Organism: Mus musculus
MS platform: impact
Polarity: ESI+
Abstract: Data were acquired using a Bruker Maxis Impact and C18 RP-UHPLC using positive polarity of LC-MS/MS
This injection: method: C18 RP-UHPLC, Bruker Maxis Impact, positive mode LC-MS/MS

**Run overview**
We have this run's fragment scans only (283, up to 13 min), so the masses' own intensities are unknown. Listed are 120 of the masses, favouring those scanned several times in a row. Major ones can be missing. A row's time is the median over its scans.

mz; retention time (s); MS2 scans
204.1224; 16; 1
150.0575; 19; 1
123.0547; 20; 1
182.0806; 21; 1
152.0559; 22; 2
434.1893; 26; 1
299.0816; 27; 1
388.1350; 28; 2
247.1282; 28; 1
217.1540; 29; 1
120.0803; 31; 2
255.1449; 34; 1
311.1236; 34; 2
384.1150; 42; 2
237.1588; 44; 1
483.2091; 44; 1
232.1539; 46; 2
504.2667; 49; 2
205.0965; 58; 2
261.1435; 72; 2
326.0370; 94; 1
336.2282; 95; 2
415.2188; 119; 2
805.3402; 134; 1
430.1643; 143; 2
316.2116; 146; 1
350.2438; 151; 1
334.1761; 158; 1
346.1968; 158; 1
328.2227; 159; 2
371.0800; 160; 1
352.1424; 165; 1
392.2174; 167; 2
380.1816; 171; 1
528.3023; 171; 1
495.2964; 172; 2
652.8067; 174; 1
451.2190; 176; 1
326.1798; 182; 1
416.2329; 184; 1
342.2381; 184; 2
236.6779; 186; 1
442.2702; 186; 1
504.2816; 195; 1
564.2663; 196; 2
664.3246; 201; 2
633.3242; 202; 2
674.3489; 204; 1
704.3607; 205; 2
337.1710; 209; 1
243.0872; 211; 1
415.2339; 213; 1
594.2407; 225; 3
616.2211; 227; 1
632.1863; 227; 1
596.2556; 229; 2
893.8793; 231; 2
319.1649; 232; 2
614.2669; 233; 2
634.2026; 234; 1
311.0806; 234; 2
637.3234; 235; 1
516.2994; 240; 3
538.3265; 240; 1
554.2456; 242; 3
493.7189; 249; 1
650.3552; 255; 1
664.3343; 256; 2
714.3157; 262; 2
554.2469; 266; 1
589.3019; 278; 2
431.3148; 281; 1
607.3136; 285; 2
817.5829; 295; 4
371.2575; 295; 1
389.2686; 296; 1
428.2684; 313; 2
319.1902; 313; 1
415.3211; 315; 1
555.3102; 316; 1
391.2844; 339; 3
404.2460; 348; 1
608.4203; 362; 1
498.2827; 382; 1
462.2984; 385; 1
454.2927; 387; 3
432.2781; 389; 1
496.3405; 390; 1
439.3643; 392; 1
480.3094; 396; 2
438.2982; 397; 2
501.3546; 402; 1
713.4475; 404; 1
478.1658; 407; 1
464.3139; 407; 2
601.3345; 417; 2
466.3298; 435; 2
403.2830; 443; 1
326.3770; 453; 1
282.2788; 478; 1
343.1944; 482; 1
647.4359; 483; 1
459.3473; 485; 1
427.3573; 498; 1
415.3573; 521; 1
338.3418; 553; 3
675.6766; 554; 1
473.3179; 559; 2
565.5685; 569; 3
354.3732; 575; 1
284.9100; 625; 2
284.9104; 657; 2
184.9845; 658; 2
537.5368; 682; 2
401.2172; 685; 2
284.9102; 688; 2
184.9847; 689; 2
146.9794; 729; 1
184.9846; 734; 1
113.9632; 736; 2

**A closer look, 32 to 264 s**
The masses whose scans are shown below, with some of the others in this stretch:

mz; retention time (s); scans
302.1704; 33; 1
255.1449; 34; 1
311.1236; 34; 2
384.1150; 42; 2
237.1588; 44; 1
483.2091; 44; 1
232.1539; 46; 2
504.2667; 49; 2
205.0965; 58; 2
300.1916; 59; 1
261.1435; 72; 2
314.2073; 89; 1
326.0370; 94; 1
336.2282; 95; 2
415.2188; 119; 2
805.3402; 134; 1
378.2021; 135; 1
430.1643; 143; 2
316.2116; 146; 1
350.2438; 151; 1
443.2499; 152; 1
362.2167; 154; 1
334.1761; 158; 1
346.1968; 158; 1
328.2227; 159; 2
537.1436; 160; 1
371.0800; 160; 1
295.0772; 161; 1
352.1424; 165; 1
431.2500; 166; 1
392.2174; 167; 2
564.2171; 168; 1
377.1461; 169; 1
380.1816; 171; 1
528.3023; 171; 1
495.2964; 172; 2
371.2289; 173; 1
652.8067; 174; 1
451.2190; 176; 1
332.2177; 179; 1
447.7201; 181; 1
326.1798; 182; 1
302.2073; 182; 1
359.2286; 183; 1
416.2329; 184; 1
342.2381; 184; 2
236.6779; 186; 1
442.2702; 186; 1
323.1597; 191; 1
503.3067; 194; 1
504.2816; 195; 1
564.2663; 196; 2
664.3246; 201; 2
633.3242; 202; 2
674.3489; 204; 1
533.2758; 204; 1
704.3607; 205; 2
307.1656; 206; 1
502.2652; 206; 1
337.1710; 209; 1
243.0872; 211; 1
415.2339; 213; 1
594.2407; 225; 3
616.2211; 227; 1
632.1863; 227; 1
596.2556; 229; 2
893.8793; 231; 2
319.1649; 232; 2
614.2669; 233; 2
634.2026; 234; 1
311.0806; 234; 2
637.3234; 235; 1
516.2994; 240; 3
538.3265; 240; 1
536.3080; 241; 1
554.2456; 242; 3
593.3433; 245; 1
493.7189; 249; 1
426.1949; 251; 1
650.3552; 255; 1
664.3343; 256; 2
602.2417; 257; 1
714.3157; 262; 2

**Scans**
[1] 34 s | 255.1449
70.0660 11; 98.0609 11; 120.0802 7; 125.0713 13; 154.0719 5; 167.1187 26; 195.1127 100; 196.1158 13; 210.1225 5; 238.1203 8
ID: C11H19N4O3+; most likely C11H18N4O3 as [M+H]+. No structure assigned. This scan alone may not settle the call. (p = 0.76).
Peak assignments:
- 120.0802 = C8H10N+ (loss of C3H9N3O3)
- 125.0713 = C6H9N2O+ (loss of C5H10N2O2)
- 195.1127 = C10H15N2O2+ (loss of CH4N2O)
- 210.1225 = C10H16N3O2+ (loss of CH3NO)
Structure candidates for C11H18N4O3 [M+H]+, most likely first:
- NC(=O)NCCCC1NC(=O)C2CCCN2C1=O (in silico) (0.18)
- other (0.82)

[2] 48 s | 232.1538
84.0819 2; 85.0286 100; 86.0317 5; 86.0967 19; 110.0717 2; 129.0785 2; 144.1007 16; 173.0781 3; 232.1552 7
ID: The ion is C11H22NO4+. (p = 1.00). Likely class: Fatty Acyls.
Peak assignments:
- 85.0286 = C4H5O2+ (loss of C7H17NO2)
- 86.0967 = C5H12N+ (loss of C6H10O4)
- 144.1007 = C7H14NO2+ (loss of C4H8O2)
- 232.1552 = precursor

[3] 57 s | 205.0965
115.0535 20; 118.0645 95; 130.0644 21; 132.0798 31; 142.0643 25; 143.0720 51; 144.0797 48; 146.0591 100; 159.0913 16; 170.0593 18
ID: Tryptophan, C11H12N2O2, [M+H]+, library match (level 2). SMILES NC(Cc1c[nH]c2ccccc12)C(=O)O.
Peak assignments:
- 115.0535 = C9H7+ (loss of C2H6N2O2)
- 118.0645 = C8H8N+ from *c1c[nH]c2ccccc12
- 130.0644 = C9H8N+ indolylmethyl (quinolinium)
- 132.0798 = C9H10N+ from *Cc1c[nH]c2ccccc12
- 142.0643 = C10H8N+ (loss of CH5NO2)
- 143.0720 = C10H9N+•
- 144.0797 = C10H10N+ (loss of CH3NO2)
- 146.0591 = C9H8NO+ (loss of C2H5NO)
- 159.0913 = C10H11N2+ tryptophan immonium
- 170.0593 = C11H8NO+ (loss of H2O + NH3)

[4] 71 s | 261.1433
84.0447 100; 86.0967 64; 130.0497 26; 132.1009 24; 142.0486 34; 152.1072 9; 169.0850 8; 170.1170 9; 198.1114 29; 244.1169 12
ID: gamma-Glutamylleucine, CC(C)CC(NC(=O)CCC(N)C(=O)O)C(=O)O or a close isomer (C11H20N2O5, [M+H]+). (p = 0.91). Likely class: Carboxylic acids and derivatives.
Peak assignments:
- 84.0447 = C4H6NO+ (loss of C7H15NO4)
- 86.0967 = C5H12N+ (loss of C6H9NO5)
- 130.0497 = C5H8NO3+ (loss of C6H13NO2)
- 132.1009 = C6H14NO2+ (loss of C5H7NO3)
- 142.0486 = C6H8NO3+ (loss of C5H13NO2)
- 152.1072 = C9H14NO+ (loss of C2H7NO4)
- 169.0850 = C9H13O3+ (loss of C2H8N2O2)
- 170.1170 = C9H16NO2+ (loss of C2H5NO3)
- 198.1114 = C10H16NO3+ (loss of CH5NO2)
- 244.1169 = C11H18NO5+ (loss of NH3)
Structure candidates for C11H20N2O5 [M+H]+, most likely first:
- gamma-Glutamylleucine, CC(C)CC(NC(=O)CCC(N)C(=O)O)C(=O)O (0.48)
- gamma-Glu-Ile, CCC(C)C(NC(=O)CCC(N)C(=O)O)C(=O)O (0.05)
- CC(C)CC(NC(CCC(N)=O)C(=O)O)C(=O)O (0.04)
- Glu-Leu, CC(C)CC(NC(=O)C(N)CCC(=O)O)C(=O)O (0.03)
- other (0.40)

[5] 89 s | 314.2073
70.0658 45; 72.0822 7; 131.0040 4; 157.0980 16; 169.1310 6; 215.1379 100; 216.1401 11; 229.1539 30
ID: The ion is C15H28N3O4+. This ion alone may not settle the call. (p = 0.91).
Peak assignments:
- 70.0658 = C4H8N+
- 215.1379 = C10H19N2O3+ (loss of C5H9NO)
- 229.1539 = C11H21N2O3+ (loss of C4H7NO)

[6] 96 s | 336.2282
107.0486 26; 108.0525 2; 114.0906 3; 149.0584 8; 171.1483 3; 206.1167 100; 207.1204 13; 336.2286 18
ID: C18H30N3O3+; most likely C18H29N3O3 as [M+H]+. No structure assigned. (p = 0.99). Likely class: Phenols.
Peak assignments:
- 107.0486 = C7H7O+
- 149.0584 = C9H9O2+ (loss of C9H21N3O)
- 206.1167 = C12H16NO2+ (loss of C6H14N2O)
- 336.2286 = precursor
Structure candidates for C18H29N3O3 [M+H]+, most likely first:
- CC(=O)NCCCCNCCCNC(=O)CCc1ccc(O)cc1 (in silico) (0.22)
- other (0.78)

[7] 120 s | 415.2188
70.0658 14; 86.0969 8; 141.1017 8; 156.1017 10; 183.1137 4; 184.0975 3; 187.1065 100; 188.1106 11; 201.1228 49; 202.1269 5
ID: C18H31N4O7+; most likely C18H30N4O7 as [M+H]+. No structure assigned. (p = 0.99). Likely class: Polypeptides.
Peak assignments:
- 70.0658 = C4H8N+
- 86.0969 = C5H12N+
- 141.1017 = C7H13N2O+
- 156.1017 = C8H14NO2+
- 187.1065 = C8H15N2O3+
- 201.1228 = C9H17N2O3+
Structure candidates for C18H30N4O7 [M+H]+, most likely first:
- CCC(C)C(NC(=O)C(N)CC(=O)O)C(=O)N1CCCC1C(=O)NC(C)C(=O)O (in silico) (0.08)
- CC(C)CC(NC(=O)C(N)CC(=O)O)C(=O)N1CCCC1C(=O)NC(C)C(=O)O (in silico) (0.04)
- other (0.88)

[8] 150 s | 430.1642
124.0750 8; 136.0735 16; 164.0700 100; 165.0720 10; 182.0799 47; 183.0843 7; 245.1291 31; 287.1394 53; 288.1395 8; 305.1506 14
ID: Fragments with one fitting formula: 124.0750 C7H10NO+.

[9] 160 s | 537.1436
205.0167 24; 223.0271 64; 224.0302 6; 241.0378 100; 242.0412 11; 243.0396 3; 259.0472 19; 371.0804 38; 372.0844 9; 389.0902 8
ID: Formula candidates: C26H25N4O7S+, score 0.10.

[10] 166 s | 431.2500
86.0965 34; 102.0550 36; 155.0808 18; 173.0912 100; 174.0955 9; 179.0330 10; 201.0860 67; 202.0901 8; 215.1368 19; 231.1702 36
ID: C19H35N4O7+; most likely C19H34N4O7 as [M+H]+. No structure assigned. (p = 0.97).
Peak assignments:
- 86.0965 = C5H12N+
- 102.0550 = C4H8NO2+
- 155.0808 = C7H11N2O2+
- 173.0912 = C7H13N2O3+
- 179.0330 = C9H7O4+
- 201.0860 = C8H13N2O4+
- 231.1702 = C11H23N2O3+

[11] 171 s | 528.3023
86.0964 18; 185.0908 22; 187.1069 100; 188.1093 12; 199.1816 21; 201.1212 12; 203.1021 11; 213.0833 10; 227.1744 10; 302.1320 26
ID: Fragments with one fitting formula: 86.0964 C5H12N+. Often a marker: 86.0964 (leucine or isoleucine immonium); isomers are possible.

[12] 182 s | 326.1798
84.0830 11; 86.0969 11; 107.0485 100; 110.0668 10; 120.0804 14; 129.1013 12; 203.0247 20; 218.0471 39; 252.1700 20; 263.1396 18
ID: Fragments with one fitting formula: 120.0804 C8H10N+, 107.0485 C7H7O+.

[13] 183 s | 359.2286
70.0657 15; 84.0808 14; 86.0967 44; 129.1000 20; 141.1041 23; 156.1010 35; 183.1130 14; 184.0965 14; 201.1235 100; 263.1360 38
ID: [M+H]+ of C16H30N4O5; a weak lead is Asn-Ile-Leu, CCC(C)C(NC(=O)C(N)CC(N)=O)C(=O)NC(CC(C)C)C(=O)O or something close to it. (p = 0.52). Likely class: Polypeptides.
Peak assignments:
- 70.0657 = C4H8N+
- 84.0808 = C5H10N+
- 86.0967 = C5H12N+
- 156.1010 = C8H14NO2+
- 183.1130 = C9H15N2O2+ (loss of C7H16N2O3)
- 184.0965 = C9H14NO3+ (loss of C7H17N3O2)
- 201.1235 = C9H17N2O3+ (loss of C7H14N2O2)

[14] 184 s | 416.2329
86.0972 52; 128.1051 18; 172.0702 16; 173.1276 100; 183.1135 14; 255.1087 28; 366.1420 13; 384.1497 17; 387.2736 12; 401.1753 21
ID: Fragments with one fitting formula: 173.1276 C8H17N2O2+, 172.0702 C6H10N3O3+.

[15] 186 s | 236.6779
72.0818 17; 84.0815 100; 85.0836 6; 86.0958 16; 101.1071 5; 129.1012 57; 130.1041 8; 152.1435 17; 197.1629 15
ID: Not annotated.

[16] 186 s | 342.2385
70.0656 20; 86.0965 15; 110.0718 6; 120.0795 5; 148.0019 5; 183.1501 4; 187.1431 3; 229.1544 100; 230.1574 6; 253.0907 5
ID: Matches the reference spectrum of diprotin A. Formula C17H31N3O4, ion [M+H]+, structure CCC(C)C(N)C(=O)N1CCCC1C(=O)NC(C(=O)O)C(C)CC. A positional isomer or stereoisomer could give the same spectrum. (Organic acids and derivatives > Carboxylic acids and derivatives).
Peak assignments:
- 70.0656 = C4H8N+
- 86.0965 = C5H12N+
- 229.1544 = C11H21N2O3+ (loss of C6H11NO)

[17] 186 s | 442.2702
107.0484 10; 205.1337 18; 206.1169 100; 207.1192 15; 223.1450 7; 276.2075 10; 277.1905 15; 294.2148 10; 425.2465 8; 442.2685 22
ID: C25H36N3O4+; most likely C25H35N3O4 as [M+H]+. No structure assigned. (p = 0.78). Likely class: Phenols. This scan alone may not settle the call.
Peak assignments:
- 107.0484 = C7H7O+
- 206.1169 = C12H16NO2+
- 276.2075 = C18H28O2+•
- 277.1905 = C16H25N2O2+ (loss of C9H11NO2)
- 442.2685 = precursor
Structure candidates for C25H35N3O4 [M+H]+, most likely first:
- NCCCCN(CCCNC(=O)CCc1ccc(O)cc1)C(=O)CCc1ccc(O)cc1 (in silico) (0.11)
- O=C(CCc1ccc(O)cc1)NCCCCNCCCNC(=O)CCc1ccc(O)cc1 (in silico) (0.04)
- other (0.85)

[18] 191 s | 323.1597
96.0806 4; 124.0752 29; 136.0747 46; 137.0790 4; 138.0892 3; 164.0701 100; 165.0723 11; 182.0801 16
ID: Best ion formula, uncertain: C16H23N2O5+. (p = 0.51).
Peak assignments:
- 96.0806 = C6H10N+
- 124.0752 = C7H10NO+ (loss of C9H13NO4)
- 136.0747 = C8H10NO+ (loss of C8H13NO4)
- 164.0701 = C9H10NO2+ (loss of C7H13NO3)
- 182.0801 = C9H12NO3+ (loss of C7H11NO2)

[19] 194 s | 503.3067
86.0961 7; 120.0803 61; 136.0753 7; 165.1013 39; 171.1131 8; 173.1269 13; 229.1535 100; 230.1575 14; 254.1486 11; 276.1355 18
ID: Fragments with one fitting formula: 165.1013 C9H13N2O+, 136.0753 C8H10NO+, 120.0803 C8H10N+, 86.0961 C5H12N+. Often a marker: 120.0803 (phenylalanine immonium); isomers are possible.

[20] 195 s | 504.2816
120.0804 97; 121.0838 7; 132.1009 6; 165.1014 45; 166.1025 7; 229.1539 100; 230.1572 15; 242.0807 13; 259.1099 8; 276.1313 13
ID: C25H38N5O6+; most likely C25H37N5O6 as [M+H]+. No structure assigned. (p = 0.97).
Peak assignments:
- 120.0804 = C8H10N+
- 132.1009 = C6H14NO2+
- 165.1014 = C9H13N2O+
- 229.1539 = C11H21N2O3+
- 242.0807 = C14H12NO3+
- 259.1099 = C19H15O+

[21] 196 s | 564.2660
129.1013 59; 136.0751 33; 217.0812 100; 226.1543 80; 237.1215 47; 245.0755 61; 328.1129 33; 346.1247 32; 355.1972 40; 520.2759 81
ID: Losses from the precursor: CO2 to 520.2759. Fragments with one fitting formula: 136.0751 C8H10NO+. Often a marker: 136.0751 (tyrosine immonium); isomers are possible.

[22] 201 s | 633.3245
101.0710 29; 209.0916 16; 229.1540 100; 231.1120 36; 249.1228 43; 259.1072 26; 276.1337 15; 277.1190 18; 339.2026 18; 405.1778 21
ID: C30H45N6O9+; most likely C30H44N6O9 as [M+H]+. No structure assigned. (p = 0.98).
Peak assignments:
- 101.0710 = C4H9N2O+
- 209.0916 = C10H13N2O3+
- 229.1540 = C11H21N2O3+
- 231.1120 = C13H15N2O2+
- 249.1228 = C13H17N2O3+
- 259.1072 = C14H15N2O3+
- 276.1337 = C14H18N3O3+
- 277.1190 = C15H13N6+
- 405.1778 = C21H27NO7+•

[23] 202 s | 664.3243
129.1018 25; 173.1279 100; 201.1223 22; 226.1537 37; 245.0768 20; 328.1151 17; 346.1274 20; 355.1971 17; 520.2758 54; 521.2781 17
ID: Fragments with one fitting formula: 173.1279 C8H17N2O2+, 129.1018 C6H13N2O+.

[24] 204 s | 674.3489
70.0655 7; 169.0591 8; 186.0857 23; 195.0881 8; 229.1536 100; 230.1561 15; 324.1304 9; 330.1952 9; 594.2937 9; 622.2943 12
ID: Best ion formula, uncertain: C32H48N7O9+. This ion alone may not settle the call. (p = 0.73).
Peak assignments:
- 70.0655 = C4H8N+
- 186.0857 = C7H12N3O3+
- 229.1536 = C11H21N2O3+
- 330.1952 = C22H24N3+
- 622.2943 = C31H40N7O7+

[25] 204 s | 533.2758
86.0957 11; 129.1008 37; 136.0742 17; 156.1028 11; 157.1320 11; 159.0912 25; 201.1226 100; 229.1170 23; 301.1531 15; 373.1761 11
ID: Fragments with one fitting formula: 159.0912 C10H11N2+, 86.0957 C5H12N+. Often a marker: 159.0912 (tryptophan immonium); isomers are possible.

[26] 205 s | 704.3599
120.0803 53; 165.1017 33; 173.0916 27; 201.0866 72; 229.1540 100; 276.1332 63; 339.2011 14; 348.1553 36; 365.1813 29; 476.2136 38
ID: C33H50N7O10+; most likely C33H49N7O10 as [M+H]+. No structure assigned. (p = 0.97).
Peak assignments:
- 120.0803 = C8H10N+
- 165.1017 = C9H13N2O+
- 173.0916 = C7H13N2O3+
- 229.1540 = C11H21N2O3+
- 276.1332 = C14H18N3O3+
- 365.1813 = C17H25N4O5+

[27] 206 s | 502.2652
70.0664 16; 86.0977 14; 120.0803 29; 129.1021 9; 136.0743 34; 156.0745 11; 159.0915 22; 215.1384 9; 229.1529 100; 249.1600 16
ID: Fragments with one fitting formula: 159.0915 C10H11N2+, 129.1021 C6H13N2O+, 120.0803 C8H10N+. Often a marker: 159.0915 (tryptophan immonium), 120.0803 (phenylalanine immonium); isomers are possible.

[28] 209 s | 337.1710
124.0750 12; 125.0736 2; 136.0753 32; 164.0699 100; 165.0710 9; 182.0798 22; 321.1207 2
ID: Fragments with one fitting formula: 136.0753 C8H10NO+, 124.0750 C7H10NO+. Often a marker: 136.0753 (tyrosine immonium); isomers are possible.

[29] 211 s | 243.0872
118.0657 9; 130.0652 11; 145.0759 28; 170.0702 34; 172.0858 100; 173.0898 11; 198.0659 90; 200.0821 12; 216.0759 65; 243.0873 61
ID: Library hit: lumichrome; C12H10N4O2; [M+H]+; c12cc(C)c(C)cc1nc1c(=O)[nH]c(=O)[nH]c1n2. Belongs to Pteridines and derivatives.
Peak assignments:
- 130.0652 = C9H8N+ (loss of C3H3N3O2)
- 145.0759 = C9H9N2+ (loss of C3H2N2O2)
- 170.0702 = C10H8N3+ (loss of C2H3NO2)
- 172.0858 = C10H10N3+ (loss of C2HNO2)
- 198.0659 = C11H8N3O+ (loss of CH3NO)
- 216.0759 = C11H10N3O2+ (loss of HCN)
- 243.0873 = precursor

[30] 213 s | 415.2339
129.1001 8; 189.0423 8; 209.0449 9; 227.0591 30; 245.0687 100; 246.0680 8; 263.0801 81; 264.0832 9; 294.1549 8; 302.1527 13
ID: The ion is C22H31N4O4+. This scan alone may not settle the call.

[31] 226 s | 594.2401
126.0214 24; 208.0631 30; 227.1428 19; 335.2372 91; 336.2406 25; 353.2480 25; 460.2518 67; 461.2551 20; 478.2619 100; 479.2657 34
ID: C26H44NO10S2+; most likely C26H43NO10S2 as [M+H]+. No structure assigned. (p = 0.86). Likely class: Steroids and steroid derivatives.
Peak assignments:
- 126.0214 = C2H8NO3S+
- 208.0631 = C7H14NO4S+
- 227.1428 = C16H19O+
- 353.2480 = C21H37O2S+
Structure candidates for C26H43NO10S2 [M+H]+, most likely first:
- CC(CCC(=O)NCCS(=O)(=O)O)C1CCC2C3C(=O)CC4CC(OS(=O)(=O)O)CCC4(C)C3CC(O)C12C (in silico) (0.04)
- CC(CCC(=O)NCCS(=O)(=O)O)C1CCC2C3C(OS(=O)(=O)O)CC4CC(=O)CCC4(C)C3CC(O)C12C (in silico) (0.03)
- CC(CCC(=O)NCCS(=O)(=O)O)C1CCC2C3C(O)CC4CC(=O)CCC4(C)C3CC(OS(=O)(=O)O)C12C (in silico) (0.03)
- other (0.90)

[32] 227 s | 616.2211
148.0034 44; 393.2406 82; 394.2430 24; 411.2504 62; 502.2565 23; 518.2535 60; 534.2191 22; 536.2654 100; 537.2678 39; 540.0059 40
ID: Appears at about the same time as scan 31, and the two masses fit one molecule, C26H43NO10S2, as [M+H]+ there and [M+Na]+ here. The ion is then C26H43NNaO10S2+.
Peak assignments:
- 148.0034 = C2H7NNaO3S+
- 393.2406 = C21H38NaO3S+
- 411.2504 = C24H36NaO4+
- 518.2535 = C26H41NNaO6S+ (loss of H2O4S)
- 534.2191 = C24H40NO8S2+ (loss of C2H3NaO2)

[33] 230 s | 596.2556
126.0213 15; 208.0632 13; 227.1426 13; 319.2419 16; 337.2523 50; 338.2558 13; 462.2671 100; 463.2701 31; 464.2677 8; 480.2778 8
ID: [M+H]+ of C26H45NO10S2; a weak lead is 3-Sulfocholyltaurine, CC(CCC(=O)NCCS(=O)(=O)O)C1CCC2C3C(O)CC4CC(OS(=O)(=O)O)CCC4(C)C3CC(O)C12C or something close to it. (p = 0.53).
Peak assignments:
- 126.0213 = C2H8NO3S+
- 208.0632 = C7H14NO4S+
- 227.1426 = C16H19O+
- 319.2419 = C24H31+
- 337.2523 = C24H33O+
- 464.2677 = C22H42NO7S+ (loss of C4H4O3S)
Structure candidates for C26H45NO10S2 [M+H]+, most likely first:
- 3-Sulfocholyltaurine, CC(CCC(=O)NCCS(=O)(=O)O)C1CCC2C3C(O)CC4CC(OS(=O)(=O)O)CCC4(C)C3CC(O)C12C (0.40)
- CC(CCC(=O)NCCS(=O)(=O)O)C1CCC2C3C(OS(=O)(=O)O)CC4CC(O)CCC4(C)C3CC(O)C12C (0.13)
- CC(CCC(=O)NCCS(=O)(=O)O)C1CCC2C3C(OS(=O)(=O)O)C(O)C4CC(O)CCC4(C)C3CCC12C (0.06)
- other (0.41)

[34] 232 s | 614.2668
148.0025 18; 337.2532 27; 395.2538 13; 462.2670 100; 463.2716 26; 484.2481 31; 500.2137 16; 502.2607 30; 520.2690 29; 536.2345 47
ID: Best ion formula, uncertain: C26H48NO11S2+. This ion alone may not settle the call. (p = 0.76).
Peak assignments:
- 337.2532 = C21H37OS+
- 484.2481 = C25H40O7S+•
- 520.2690 = C25H44O9S+•
- 536.2345 = C24H42NO8S2+ (loss of C2H6O3)

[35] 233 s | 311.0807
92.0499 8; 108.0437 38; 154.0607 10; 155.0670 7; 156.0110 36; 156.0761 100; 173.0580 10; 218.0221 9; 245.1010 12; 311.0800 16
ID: Likely Sulfadimethoxine, COc1cc(NS(=O)(=O)c2ccc(N)cc2)nc(OC)n1 (C12H14N4O4S, [M+H]+). (p = 0.79). Likely class: Benzene and substituted derivatives.
Peak assignments:
- 92.0499 = C6H6N+ from *c1ccc(N)cc1
- 108.0437 = C6H6NO+
- 154.0607 = C6H8N3O2+ from *Nc1cc(OC)nc(OC)n1
- 156.0110 = C6H6NO2S+ from *S(=O)(=O)c1ccc(N)cc1
- 156.0761 = C6H10N3O2+ from *Nc1cc(OC)nc(OC)n1
- 218.0221 = C6H8N3O4S+ from *S(=O)(=O)Nc1cc(OC)nc(OC)n1
- 311.0800 = precursor
Structure candidates for C12H14N4O4S [M+H]+, most likely first:
- Sulfadimethoxine, COc1cc(NS(=O)(=O)c2ccc(N)cc2)nc(OC)n1 (0.79)
- sulphamoprine, COc1cc(OC)nc(NS(=O)(=O)c2ccc(N)cc2)n1 (0.09)
- Sulfadoxine, COc1ncnc(NS(=O)(=O)c2ccc(N)cc2)c1OC (0.05)
- other (0.07)

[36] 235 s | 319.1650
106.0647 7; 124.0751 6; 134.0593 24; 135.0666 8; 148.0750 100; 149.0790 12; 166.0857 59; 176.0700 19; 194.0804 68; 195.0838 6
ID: C17H23N2O4+; most likely C17H22N2O4 as [M+H]+. No structure assigned. (p = 0.88).
Peak assignments:
- 106.0647 = C7H8N+
- 124.0751 = C7H10NO+ (loss of C10H13NO3)
- 134.0593 = C8H8NO+ (loss of C9H15NO3)
- 148.0750 = C9H10NO+ (loss of C8H13NO3)
- 166.0857 = C9H12NO2+ (loss of C8H11NO2)
- 176.0700 = C10H10NO2+ (loss of C7H13NO2)
- 194.0804 = C10H12NO3+ (loss of C7H11NO)

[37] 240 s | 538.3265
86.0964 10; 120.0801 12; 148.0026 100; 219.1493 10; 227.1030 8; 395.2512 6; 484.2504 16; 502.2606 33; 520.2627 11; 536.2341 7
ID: Fragments with one fitting formula: 120.0801 C8H10N+, 86.0964 C5H12N+.

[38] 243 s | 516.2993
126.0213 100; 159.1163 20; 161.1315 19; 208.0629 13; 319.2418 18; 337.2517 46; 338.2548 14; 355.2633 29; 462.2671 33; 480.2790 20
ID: C26H46NO7S+; most likely C26H45NO7S as [M+H]+. No structure assigned. (p = 0.99).
Peak assignments:
- 126.0213 = C2H8NO3S+
- 159.1163 = C12H15+
- 161.1315 = C12H17+
- 208.0629 = C7H14NO4S+
- 319.2418 = C24H31+
- 337.2517 = C24H33O+
- 355.2633 = C24H35O2+
- 462.2671 = C26H40NO4S+ (loss of 3 H2O)

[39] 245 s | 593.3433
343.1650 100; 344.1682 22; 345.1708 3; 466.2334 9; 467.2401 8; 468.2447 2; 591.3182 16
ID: Formula candidates: C31H49N2O9+, score 0.14.

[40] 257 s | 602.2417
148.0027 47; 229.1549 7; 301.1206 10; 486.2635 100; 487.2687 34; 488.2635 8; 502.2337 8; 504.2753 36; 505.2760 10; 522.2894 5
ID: C26H45NO9S2, [M+Na]+, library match (level 2). SMILES CC(CCC(=O)NCCS(=O)(=O)O)C1CCC2C3CCC4CC(OS(=O)(=O)O)CCC4(C)C3CC(O)C12C Ambiguous: CC(CCC(=O)NCCS(=O)(=O)O)C1CCC2C3C(O)CC4CC(OS(=O)(=O)O)CCC4(C)C3CCC12C fits too.
Peak assignments:
- 486.2635 = C22H41NNaO9+ (loss of C4H4S2)
- 504.2753 = C26H43NNaO5S+ (loss of H2O4S)

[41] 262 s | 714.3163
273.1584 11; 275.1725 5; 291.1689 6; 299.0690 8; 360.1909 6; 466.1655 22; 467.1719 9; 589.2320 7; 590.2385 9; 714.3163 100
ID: Formula candidates: C43H44N3O7+, score 0.49.

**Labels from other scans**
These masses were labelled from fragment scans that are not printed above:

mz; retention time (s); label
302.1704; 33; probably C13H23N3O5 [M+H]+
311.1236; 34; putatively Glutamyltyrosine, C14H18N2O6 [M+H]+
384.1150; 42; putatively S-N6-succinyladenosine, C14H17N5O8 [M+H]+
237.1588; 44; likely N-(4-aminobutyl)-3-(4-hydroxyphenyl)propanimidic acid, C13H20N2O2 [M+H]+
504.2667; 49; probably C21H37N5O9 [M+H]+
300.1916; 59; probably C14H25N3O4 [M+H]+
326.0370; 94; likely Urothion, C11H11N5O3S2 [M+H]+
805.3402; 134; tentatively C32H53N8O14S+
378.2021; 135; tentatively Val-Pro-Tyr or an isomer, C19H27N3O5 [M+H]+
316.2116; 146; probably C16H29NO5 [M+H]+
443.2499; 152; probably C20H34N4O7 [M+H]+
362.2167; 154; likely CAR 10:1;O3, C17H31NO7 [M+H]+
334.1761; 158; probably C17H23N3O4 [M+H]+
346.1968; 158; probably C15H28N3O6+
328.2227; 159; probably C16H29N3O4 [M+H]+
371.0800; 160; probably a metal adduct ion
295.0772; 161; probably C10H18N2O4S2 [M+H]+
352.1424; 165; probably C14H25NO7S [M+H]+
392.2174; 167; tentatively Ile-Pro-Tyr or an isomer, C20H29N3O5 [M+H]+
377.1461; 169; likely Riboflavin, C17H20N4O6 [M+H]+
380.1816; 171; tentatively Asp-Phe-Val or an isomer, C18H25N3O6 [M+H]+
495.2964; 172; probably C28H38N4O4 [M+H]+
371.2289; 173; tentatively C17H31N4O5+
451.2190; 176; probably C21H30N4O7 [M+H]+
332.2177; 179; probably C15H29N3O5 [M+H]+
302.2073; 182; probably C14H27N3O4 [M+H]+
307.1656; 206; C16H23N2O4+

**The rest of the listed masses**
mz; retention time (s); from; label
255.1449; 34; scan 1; probably C11H18N4O3 [M+H]+
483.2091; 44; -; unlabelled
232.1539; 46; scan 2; C11H22NO4+
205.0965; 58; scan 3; putatively Tryptophan, C11H12N2O2 [M+H]+
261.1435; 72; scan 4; gamma-Glutamylleucine or an isomer, C11H20N2O5 [M+H]+
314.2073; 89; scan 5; probably C15H28N3O4+
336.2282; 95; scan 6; probably C18H29N3O3 [M+H]+
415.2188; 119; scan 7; probably C18H30N4O7 [M+H]+
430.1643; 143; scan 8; unlabelled
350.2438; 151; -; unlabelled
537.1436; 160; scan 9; unlabelled
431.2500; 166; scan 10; probably C19H34N4O7 [M+H]+
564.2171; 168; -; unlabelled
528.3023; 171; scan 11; unlabelled
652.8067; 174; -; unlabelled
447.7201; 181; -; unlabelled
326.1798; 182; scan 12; unlabelled
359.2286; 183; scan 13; tentatively Asn-Ile-Leu or an isomer, C16H30N4O5 [M+H]+
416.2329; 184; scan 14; unlabelled
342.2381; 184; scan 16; putatively diprotin A or an isomer, C17H31N3O4 [M+H]+
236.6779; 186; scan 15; unlabelled
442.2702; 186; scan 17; probably C25H35N3O4 [M+H]+
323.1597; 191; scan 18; tentatively C16H23N2O5+
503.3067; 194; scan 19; unlabelled
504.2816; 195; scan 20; probably C25H37N5O6 [M+H]+
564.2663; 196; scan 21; unlabelled
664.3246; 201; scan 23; unlabelled
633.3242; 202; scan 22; probably C30H44N6O9 [M+H]+
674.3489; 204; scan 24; tentatively C32H48N7O9+
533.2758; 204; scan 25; unlabelled
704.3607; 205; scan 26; probably C33H49N7O10 [M+H]+
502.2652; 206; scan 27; unlabelled
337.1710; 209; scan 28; unlabelled
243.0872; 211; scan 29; putatively lumichrome, C12H10N4O2 [M+H]+
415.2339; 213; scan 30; probably C22H31N4O4+
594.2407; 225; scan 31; probably C26H43NO10S2 [M+H]+
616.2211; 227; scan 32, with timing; probably [M+Na]+ of the molecule that gives 594.2407 (C26H43NO10S2)
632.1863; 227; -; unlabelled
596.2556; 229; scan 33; tentatively 3-Sulfocholyltaurine or an isomer, C26H45NO10S2 [M+H]+
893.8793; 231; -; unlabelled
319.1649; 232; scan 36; probably C17H22N2O4 [M+H]+
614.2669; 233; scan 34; tentatively C26H48NO11S2+
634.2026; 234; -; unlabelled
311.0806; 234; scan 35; likely Sulfadimethoxine, C12H14N4O4S [M+H]+, often an added standard
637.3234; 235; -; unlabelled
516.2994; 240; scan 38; probably C26H45NO7S [M+H]+
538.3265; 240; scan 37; unlabelled
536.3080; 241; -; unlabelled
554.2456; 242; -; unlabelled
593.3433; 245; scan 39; unlabelled
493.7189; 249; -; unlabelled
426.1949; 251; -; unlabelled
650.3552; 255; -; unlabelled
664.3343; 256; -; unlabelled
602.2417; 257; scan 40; putatively CC(CCC(=O)NCCS(=O)(=O)O)C1CCC2C3CCC4CC(OS(=O)(=O)O)CCC4(C)C3CC(O)C12C or an isomer, C26H45NO9S2 [M+Na]+
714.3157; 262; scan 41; unlabelled

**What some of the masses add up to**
- At 225 s, 2 masses probably come from one molecule, C26H43NO10S2: 594.2407 [M+H]+ and 616.2211 [M+Na]+.